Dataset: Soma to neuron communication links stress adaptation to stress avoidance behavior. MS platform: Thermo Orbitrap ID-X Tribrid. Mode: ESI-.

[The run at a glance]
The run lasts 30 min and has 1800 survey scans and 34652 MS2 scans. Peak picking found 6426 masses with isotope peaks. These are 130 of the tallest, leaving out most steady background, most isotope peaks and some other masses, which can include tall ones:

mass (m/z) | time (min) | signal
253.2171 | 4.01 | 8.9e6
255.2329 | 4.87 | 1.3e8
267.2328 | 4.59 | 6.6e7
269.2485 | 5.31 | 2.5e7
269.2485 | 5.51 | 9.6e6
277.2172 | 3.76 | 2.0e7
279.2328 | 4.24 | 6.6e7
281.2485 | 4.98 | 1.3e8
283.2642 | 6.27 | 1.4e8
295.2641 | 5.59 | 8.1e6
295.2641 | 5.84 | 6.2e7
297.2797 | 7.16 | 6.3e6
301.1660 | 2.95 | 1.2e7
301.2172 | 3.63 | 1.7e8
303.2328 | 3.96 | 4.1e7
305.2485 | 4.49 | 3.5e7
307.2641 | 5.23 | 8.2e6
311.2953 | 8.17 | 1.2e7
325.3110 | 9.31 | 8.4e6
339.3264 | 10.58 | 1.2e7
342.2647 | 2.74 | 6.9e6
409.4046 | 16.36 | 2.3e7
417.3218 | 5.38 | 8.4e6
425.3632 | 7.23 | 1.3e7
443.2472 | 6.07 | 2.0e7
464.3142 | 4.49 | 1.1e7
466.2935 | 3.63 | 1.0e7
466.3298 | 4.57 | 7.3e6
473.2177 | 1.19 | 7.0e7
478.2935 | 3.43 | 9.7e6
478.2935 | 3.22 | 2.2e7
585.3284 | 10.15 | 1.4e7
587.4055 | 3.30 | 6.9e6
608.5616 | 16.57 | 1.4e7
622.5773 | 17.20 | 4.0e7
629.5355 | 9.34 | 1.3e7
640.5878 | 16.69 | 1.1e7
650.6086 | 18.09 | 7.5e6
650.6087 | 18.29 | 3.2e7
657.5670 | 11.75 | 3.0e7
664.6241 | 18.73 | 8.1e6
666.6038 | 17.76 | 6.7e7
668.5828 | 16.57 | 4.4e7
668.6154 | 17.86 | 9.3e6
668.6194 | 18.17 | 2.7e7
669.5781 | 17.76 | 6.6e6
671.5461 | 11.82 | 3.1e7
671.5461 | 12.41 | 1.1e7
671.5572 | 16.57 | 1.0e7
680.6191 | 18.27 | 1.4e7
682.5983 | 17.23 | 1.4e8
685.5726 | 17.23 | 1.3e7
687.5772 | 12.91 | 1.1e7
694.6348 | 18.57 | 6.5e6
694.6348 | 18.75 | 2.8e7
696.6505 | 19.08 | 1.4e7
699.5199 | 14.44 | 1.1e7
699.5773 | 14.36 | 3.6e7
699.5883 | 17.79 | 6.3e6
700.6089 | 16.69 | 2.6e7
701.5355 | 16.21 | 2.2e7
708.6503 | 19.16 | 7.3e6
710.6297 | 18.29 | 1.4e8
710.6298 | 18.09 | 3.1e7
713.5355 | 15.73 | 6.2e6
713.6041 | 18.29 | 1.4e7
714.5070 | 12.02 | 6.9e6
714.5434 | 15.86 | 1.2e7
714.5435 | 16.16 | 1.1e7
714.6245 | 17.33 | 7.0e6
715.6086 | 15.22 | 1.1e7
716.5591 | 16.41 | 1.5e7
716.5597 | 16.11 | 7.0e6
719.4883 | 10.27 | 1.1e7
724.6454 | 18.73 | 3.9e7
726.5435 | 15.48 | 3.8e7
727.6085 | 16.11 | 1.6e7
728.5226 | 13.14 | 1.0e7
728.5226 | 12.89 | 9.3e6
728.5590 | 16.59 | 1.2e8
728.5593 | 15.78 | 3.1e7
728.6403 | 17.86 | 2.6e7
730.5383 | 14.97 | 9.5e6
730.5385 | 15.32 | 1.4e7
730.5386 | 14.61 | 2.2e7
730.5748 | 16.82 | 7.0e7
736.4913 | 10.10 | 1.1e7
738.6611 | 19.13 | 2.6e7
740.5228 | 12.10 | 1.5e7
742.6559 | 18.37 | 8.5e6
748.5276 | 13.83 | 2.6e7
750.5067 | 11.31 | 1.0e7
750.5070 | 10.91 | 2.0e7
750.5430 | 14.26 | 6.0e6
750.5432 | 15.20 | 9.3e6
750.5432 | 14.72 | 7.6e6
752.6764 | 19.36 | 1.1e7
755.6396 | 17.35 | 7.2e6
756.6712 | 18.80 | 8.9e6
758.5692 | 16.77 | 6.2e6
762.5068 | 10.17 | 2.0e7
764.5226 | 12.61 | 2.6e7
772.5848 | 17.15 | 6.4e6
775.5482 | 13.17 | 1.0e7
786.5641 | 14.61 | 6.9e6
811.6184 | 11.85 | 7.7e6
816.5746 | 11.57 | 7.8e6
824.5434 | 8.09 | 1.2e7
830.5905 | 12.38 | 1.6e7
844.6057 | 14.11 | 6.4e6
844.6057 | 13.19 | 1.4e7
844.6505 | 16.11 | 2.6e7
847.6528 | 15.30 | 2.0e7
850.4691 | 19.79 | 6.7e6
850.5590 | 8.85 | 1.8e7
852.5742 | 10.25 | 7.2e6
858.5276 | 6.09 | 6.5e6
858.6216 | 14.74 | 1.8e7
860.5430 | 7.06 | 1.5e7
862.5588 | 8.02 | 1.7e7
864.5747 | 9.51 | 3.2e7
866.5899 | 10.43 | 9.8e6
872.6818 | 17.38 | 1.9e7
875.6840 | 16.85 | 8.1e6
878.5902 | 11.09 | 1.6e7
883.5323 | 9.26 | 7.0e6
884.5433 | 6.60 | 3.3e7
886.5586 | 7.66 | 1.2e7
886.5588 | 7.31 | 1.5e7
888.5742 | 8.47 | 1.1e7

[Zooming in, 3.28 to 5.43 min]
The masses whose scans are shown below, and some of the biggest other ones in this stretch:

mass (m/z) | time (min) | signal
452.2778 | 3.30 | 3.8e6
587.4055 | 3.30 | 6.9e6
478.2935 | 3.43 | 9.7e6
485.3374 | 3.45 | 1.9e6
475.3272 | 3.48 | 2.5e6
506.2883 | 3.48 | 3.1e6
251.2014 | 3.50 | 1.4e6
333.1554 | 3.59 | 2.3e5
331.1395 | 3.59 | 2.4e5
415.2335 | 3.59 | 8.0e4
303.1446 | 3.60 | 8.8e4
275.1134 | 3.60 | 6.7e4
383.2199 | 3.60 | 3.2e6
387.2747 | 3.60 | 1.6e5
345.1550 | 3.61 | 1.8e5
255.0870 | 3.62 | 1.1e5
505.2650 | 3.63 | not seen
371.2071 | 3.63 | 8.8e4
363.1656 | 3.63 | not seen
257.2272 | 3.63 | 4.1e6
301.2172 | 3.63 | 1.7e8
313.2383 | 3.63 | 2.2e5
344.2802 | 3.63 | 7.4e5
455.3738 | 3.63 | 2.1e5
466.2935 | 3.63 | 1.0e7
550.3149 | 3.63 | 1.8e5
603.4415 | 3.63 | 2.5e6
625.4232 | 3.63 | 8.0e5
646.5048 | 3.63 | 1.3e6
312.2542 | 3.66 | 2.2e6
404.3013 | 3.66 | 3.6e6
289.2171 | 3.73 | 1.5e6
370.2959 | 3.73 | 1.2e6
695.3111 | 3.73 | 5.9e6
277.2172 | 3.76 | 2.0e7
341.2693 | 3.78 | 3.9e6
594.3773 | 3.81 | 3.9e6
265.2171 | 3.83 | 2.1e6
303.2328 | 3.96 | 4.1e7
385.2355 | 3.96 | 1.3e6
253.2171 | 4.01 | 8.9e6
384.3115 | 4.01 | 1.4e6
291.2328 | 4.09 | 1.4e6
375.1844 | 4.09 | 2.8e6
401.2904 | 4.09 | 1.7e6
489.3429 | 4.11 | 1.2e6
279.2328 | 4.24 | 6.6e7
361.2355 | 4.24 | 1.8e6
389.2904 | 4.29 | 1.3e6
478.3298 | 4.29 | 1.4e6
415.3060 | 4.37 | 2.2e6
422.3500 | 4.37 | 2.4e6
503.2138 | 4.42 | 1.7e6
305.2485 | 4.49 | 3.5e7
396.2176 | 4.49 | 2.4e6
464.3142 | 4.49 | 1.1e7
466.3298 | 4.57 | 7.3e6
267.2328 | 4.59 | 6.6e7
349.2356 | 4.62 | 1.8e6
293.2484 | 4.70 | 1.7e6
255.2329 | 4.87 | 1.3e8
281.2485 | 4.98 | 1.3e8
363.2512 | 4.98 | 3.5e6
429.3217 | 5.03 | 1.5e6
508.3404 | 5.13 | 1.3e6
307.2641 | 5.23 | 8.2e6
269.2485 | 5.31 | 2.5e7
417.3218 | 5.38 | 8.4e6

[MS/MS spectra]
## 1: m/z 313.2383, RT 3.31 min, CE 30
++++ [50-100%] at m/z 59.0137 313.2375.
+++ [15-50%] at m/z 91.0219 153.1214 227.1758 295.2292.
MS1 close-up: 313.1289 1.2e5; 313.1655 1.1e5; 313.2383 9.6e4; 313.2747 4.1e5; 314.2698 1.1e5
The ion is C18H33O4-. Estimated probability 0.99.
Annotated peaks:
  m/z 59.0137 C2H3O2-
  m/z 313.2375 C18H33O4- precursor

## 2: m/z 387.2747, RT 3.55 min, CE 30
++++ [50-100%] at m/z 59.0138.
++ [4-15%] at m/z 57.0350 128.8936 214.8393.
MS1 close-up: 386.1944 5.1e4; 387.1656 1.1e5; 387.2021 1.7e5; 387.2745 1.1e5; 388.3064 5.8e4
The ion is C21H39O6-. Estimated probability 0.96.
Annotated peaks:
  m/z 57.0350 C3H5O-
  m/z 59.0138 C2H3O2-

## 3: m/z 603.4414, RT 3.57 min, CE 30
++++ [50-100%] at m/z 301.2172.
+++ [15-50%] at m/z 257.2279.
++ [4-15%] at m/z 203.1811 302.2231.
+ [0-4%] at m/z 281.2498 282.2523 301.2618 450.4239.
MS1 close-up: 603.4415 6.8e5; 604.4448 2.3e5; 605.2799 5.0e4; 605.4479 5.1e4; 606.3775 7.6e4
The ion is C40H59O4-. Estimated probability 0.99. Class: Fatty Acyls.
Annotated peaks:
  m/z 203.1811 C15H23-
  m/z 257.2279 C19H29-
  m/z 301.2172 C20H29O2-

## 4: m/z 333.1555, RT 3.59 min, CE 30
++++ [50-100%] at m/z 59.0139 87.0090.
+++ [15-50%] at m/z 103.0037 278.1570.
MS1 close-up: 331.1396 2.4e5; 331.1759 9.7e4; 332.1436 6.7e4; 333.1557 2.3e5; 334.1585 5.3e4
Ion formula probably C15H25O8-. A better scan would help confirm this. Estimated probability 0.88.
Annotated peaks:
  m/z 59.0139 C2H3O2-
  m/z 87.0090 C3H3O3-
  m/z 103.0037 C3H3O4-

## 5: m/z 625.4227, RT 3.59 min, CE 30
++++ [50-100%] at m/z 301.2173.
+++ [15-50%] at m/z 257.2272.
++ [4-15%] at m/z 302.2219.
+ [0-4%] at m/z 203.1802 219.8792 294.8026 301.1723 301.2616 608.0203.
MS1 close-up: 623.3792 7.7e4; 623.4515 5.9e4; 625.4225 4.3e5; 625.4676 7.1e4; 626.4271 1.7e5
The ion is C40H58NaO4-. Another ion of the same compound would help confirm this. Estimated probability 0.97.
Annotated peaks:
  m/z 257.2272 C19H29-
  m/z 301.2173 C20H29O2-

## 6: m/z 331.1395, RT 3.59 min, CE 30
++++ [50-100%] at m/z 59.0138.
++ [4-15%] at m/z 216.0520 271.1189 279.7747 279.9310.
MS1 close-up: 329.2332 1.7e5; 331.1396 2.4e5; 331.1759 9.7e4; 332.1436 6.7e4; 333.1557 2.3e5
The ion is C15H23O8-. Estimated probability 0.90.
Annotated peaks:
  m/z 59.0138 C2H3O2-
  m/z 271.1189 C13H19O6- (loss of C2H4O2)

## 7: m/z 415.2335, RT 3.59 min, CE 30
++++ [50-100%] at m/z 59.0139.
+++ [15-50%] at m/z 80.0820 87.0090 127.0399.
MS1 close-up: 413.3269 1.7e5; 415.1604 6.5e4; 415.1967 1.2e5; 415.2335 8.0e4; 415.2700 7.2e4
Ion formula probably C21H35O8-. Estimated probability 0.72. The spectrum may be mixed.
Possible structures for C20H34O6 [M+HCOO]- (probability):
  Platenolide II, CCC1CC(C)C(O)C=CC=CCC(C)OC(=O)CC(O)C(OC)C1O, p=0.26
  not listed, p=0.74
Annotated peaks:
  m/z 59.0139 C2H3O2-
  m/z 87.0090 C3H3O3-
  m/z 127.0399 C6H7O3-

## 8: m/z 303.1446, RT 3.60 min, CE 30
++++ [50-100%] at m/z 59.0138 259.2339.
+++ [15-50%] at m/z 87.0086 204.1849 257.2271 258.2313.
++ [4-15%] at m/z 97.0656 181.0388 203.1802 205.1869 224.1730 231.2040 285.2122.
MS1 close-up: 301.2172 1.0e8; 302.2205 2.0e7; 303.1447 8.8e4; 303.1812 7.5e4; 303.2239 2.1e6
Ion formula probably C14H23O7-. A better scan would help confirm this. The spectrum may be mixed.

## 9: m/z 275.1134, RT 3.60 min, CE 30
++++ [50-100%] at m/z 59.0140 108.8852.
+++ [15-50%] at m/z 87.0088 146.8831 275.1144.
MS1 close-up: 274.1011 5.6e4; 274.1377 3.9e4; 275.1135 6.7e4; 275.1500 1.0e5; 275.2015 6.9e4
Ion formula probably C12H19O7-. Estimated probability 0.81. The spectrum may be mixed.
Annotated peaks:
  m/z 59.0140 C2H3O2-
  m/z 87.0088 C3H3O3-
  m/z 275.1144 C12H19O7- precursor

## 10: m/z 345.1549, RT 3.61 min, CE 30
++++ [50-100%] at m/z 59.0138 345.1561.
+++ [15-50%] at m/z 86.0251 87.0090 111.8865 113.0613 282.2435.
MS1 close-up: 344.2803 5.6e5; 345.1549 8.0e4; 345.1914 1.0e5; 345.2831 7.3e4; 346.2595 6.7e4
The ion is C16H25O8-. Estimated probability 0.97.
Annotated peaks:
  m/z 59.0138 C2H3O2-
  m/z 87.0090 C3H3O3-
  m/z 113.0613 C6H9O2-
  m/z 345.1561 C16H25O8- precursor

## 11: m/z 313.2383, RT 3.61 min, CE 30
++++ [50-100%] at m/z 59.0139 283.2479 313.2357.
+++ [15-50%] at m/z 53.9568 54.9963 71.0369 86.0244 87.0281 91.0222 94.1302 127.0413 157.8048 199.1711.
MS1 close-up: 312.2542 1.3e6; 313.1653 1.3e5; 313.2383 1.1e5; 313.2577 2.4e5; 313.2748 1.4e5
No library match. No formula scored well. The spectrum may be mixed.

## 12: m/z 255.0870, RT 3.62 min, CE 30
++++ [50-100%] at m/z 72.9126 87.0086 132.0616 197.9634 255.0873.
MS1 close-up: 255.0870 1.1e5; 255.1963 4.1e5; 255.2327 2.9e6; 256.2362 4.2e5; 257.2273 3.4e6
Ion formula probably C12H15O6-. The spectrum may be mixed.

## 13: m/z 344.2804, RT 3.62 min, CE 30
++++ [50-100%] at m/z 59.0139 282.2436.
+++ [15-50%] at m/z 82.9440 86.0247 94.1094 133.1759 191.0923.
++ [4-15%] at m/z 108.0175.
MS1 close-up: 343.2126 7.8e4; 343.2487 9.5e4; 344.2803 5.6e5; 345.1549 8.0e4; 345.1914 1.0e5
The ion is C19H38NO4-. Estimated probability 0.98.
Annotated peaks:
  m/z 59.0139 C2H3O2-
  m/z 86.0247 C3H4NO2-
  m/z 282.2436 C17H32NO2- (loss of C2H6O2)

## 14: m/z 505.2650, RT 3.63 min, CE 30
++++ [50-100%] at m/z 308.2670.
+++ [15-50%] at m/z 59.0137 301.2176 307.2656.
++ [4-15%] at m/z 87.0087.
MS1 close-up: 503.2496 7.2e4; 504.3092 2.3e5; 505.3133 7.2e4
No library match. No formula scored well.

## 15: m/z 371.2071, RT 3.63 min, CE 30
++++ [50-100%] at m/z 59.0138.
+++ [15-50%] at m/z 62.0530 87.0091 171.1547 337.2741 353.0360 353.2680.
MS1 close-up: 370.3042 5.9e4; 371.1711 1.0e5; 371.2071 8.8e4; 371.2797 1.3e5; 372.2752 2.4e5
Ion formula probably C19H31O7-. A better scan would help confirm this. Some main peaks are unassigned, so the spectrum may be mixed. The spectrum may be mixed.

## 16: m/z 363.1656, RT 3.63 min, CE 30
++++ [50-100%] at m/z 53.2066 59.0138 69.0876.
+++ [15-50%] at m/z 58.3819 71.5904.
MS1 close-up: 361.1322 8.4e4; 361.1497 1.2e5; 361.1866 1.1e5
The ion is C16H27O9-. Another ion of the same compound would help confirm this. Some main peaks are unassigned, so the spectrum may be mixed.

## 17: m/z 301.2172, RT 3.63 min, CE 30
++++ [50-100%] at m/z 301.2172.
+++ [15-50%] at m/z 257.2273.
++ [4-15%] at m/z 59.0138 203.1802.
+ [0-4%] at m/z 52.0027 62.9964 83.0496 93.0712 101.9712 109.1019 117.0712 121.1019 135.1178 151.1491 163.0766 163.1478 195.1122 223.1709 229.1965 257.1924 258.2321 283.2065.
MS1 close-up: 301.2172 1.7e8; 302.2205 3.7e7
[M-H]- of FA 20:5, C20H30O2. Estimated probability 0.91.
Annotated peaks:
  m/z 59.0138 C2H3O2-
  m/z 121.1019 C9H13-
  m/z 151.1491 C11H19-
  m/z 203.1802 C15H23- (loss of C5H6O2)
  m/z 223.1709 C14H23O2- (loss of C6H6)
  m/z 229.1965 C17H25- (loss of C3H4O2)
  m/z 257.2273 C19H29- (loss of CO2)
  m/z 283.2065 C20H27O- (loss of H2O)
  m/z 301.2172 C20H29O2- precursor

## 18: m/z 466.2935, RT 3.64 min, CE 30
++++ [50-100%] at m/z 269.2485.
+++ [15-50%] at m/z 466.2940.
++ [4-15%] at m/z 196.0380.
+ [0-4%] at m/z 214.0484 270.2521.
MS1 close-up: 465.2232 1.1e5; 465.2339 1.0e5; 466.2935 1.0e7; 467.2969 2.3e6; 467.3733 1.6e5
Level 3: LPE 17:0 | C22H46NO7P | [M-H]-. Branching and the place of the chain on the backbone are not determined.
Annotated peaks:
  m/z 196.0380 C5H11NO5P-
  m/z 269.2485 C17H33O2-
  m/z 466.2940 C22H45NO7P- precursor

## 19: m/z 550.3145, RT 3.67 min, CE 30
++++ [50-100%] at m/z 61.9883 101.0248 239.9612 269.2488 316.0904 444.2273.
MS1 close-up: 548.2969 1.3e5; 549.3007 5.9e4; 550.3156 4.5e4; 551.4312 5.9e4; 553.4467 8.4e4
The ion is C26H49NO9P-. Estimated probability 0.93. Class: Glycerophospholipids. Another ion of the same compound would help confirm this.
Annotated peaks:
  m/z 101.0248 C4H5O3-
  m/z 269.2488 C17H33O2-
  m/z 444.2273 C22H37O7P-•

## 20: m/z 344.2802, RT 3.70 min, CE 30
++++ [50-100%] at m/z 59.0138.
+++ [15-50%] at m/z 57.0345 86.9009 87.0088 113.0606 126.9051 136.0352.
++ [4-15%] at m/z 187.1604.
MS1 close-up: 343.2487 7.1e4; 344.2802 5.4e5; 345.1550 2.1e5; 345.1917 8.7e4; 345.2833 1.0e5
The ion is C19H38NO4-. Estimated probability 0.95.
Annotated peaks:
  m/z 57.0345 C3H5O-
  m/z 59.0138 C2H3O2-
  m/z 87.0088 C3H3O3-
  m/z 113.0606 C6H9O2-

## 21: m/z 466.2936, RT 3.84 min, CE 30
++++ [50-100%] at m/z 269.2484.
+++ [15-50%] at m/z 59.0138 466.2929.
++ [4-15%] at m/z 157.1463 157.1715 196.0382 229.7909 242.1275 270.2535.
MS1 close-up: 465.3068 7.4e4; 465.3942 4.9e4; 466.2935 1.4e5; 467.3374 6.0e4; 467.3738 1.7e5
Fragments are those of a lysophosphatidylethanolamine. Mass fits LPE 17:0, C22H46NO7P, as [M-H]-.
Annotated peaks:
  m/z 59.0138 C2H3O2-
  m/z 196.0382 C5H11NO5P-
  m/z 269.2484 C17H33O2-
  m/z 466.2929 C22H45NO7P- precursor

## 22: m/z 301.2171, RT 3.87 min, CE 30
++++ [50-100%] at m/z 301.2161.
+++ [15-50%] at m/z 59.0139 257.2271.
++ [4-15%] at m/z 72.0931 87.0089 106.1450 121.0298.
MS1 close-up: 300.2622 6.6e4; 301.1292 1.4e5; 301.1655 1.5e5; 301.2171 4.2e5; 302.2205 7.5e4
The ion is C20H29O2-. Estimated probability 0.97.
Annotated peaks:
  m/z 59.0139 C2H3O2-
  m/z 121.0298 C7H5O2-
  m/z 257.2271 C19H29- (loss of CO2)
  m/z 301.2161 C20H29O2- precursor

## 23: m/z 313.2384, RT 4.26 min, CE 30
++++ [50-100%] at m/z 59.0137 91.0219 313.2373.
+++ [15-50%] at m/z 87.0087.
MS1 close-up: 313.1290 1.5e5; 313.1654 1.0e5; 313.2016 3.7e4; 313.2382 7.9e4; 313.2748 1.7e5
Ion formula probably C18H33O4-. Estimated probability 0.57. The spectrum may be mixed.
Annotated peaks:
  m/z 59.0137 C2H3O2-
  m/z 87.0087 C3H3O3-
  m/z 313.2373 C18H33O4- precursor

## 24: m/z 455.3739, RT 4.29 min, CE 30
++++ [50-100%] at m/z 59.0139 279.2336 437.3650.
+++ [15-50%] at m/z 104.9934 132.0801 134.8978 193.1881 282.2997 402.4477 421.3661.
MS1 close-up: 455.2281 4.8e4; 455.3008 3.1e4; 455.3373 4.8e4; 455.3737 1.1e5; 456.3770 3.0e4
Ion formula probably C27H51O5-. A better scan would help confirm this. The spectrum may be mixed.

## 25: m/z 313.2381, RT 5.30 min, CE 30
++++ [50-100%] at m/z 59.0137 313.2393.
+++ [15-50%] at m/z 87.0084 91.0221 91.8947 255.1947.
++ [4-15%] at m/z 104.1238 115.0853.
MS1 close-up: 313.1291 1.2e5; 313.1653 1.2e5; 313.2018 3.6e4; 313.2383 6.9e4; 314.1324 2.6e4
Ion formula probably C18H33O4-. A better scan would help confirm this. Estimated probability 0.88. The spectrum may be mixed.
Annotated peaks:
  m/z 59.0137 C2H3O2-
  m/z 87.0084 C3H3O3-
  m/z 313.2393 C18H33O4- precursor

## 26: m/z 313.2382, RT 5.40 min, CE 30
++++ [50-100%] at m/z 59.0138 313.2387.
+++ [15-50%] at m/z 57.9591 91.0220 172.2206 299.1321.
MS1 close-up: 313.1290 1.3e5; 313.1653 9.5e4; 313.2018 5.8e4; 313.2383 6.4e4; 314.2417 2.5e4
Ion formula probably C18H33O4-. Estimated probability 0.85. The spectrum may be mixed.
Annotated peaks:
  m/z 59.0138 C2H3O2-
  m/z 313.2387 C18H33O4- precursor

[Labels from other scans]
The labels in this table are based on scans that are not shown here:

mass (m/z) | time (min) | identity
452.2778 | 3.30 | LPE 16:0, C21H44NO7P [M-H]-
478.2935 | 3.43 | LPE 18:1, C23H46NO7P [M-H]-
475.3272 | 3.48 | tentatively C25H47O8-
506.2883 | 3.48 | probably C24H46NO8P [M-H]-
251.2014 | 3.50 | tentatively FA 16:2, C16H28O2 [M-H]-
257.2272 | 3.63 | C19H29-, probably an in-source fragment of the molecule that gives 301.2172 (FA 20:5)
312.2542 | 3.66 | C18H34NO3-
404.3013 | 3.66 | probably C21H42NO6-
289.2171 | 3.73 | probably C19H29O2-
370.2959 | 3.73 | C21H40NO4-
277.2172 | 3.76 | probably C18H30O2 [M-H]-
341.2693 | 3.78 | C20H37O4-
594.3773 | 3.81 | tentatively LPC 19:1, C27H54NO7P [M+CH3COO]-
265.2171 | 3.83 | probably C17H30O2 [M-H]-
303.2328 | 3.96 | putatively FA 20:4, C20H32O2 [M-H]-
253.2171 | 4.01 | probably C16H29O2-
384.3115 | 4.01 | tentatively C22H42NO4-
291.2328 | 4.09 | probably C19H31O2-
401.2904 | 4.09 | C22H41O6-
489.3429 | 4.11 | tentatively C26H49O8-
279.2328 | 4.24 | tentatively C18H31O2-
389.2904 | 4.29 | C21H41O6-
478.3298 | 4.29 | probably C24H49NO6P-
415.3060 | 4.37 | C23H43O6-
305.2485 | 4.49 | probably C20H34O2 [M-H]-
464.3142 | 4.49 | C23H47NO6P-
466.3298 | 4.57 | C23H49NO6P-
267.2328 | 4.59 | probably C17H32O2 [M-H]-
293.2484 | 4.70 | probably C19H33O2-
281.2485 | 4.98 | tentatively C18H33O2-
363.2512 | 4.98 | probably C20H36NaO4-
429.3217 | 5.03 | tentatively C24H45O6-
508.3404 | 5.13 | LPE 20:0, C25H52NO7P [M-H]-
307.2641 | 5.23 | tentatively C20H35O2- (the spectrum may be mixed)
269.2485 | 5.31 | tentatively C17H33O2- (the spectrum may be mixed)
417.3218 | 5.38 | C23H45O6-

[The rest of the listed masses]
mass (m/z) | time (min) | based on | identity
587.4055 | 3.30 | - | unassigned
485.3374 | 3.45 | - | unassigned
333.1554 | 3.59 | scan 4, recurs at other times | tentatively C15H25O8- (perhaps background, or a peak's tail)
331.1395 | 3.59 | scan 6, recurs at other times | C15H23O8- (perhaps background, or a peak's tail)
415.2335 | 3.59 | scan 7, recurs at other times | tentatively C21H35O8- (the spectrum may be mixed) (perhaps background, or a peak's tail)
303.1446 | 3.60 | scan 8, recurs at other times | tentatively C14H23O7- (the spectrum may be mixed) (perhaps background, or a peak's tail)
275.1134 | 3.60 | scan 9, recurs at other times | tentatively C12H19O7- (the spectrum may be mixed) (perhaps background, or a peak's tail)
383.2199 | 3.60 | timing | probably [M-H+CH3COONa]- of the molecule that gives 301.2172 (FA 20:5)
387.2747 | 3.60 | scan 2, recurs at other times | C21H39O6- (perhaps background, or a peak's tail)
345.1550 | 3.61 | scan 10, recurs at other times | C16H25O8- (perhaps background, or a peak's tail)
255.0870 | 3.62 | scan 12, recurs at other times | tentatively C12H15O6- (the spectrum may be mixed) (perhaps background, or a peak's tail)
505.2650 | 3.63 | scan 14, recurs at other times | unassigned (perhaps background, or a peak's tail)
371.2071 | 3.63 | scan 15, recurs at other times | tentatively C19H31O7- (the spectrum may be mixed) (perhaps background, or a peak's tail)
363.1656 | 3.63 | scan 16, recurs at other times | probably C16H27O9- (the spectrum may be mixed) (not in the survey scan, so doubtful) (perhaps background, or a peak's tail)
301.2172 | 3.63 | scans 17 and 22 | FA 20:5, C20H30O2 [M-H]-
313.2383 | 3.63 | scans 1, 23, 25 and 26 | C18H33O4-
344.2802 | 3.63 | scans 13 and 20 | C19H38NO4-
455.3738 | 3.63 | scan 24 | tentatively C27H51O5- (the spectrum may be mixed)
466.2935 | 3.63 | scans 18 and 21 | LPE 17:0, C22H46NO7P [M-H]-
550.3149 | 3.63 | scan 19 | probably C26H49NO9P-
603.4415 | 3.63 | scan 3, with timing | probably [2M-H]- of the molecule that gives 301.2172 (FA 20:5)
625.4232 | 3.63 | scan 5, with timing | probably [2M+Na-2H]- of the molecule that gives 301.2172 (FA 20:5)
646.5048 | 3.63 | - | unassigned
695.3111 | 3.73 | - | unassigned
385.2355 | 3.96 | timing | probably [M-H+CH3COONa]- of the molecule that gives 303.2328 (putatively FA 20:4)
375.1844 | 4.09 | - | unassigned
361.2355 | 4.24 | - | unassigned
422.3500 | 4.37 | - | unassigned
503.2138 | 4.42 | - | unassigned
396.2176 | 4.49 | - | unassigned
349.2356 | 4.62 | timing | probably [M-H+CH3COONa]- of the molecule that gives 267.2328 (C17H32O2)
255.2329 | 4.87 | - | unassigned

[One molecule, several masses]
- At 3.63 min, 5 masses probably come from one molecule, FA 20:5 (C20H30O2): 301.2172 [M-H]-, 383.2199 [M-H+CH3COONa]-, 603.4415 [2M-H]-, 625.4232 [2M+Na-2H]- and 257.2272 fragment.
- At 3.96 min, 2 masses probably come from one molecule, putatively FA 20:4 (C20H32O2): 303.2328 [M-H]- and 385.2355 [M-H+CH3COONa]-.
- At 4.59 min, 2 masses probably come from one molecule, C17H32O2: 267.2328 [M-H]- and 349.2356 [M-H+CH3COONa]-.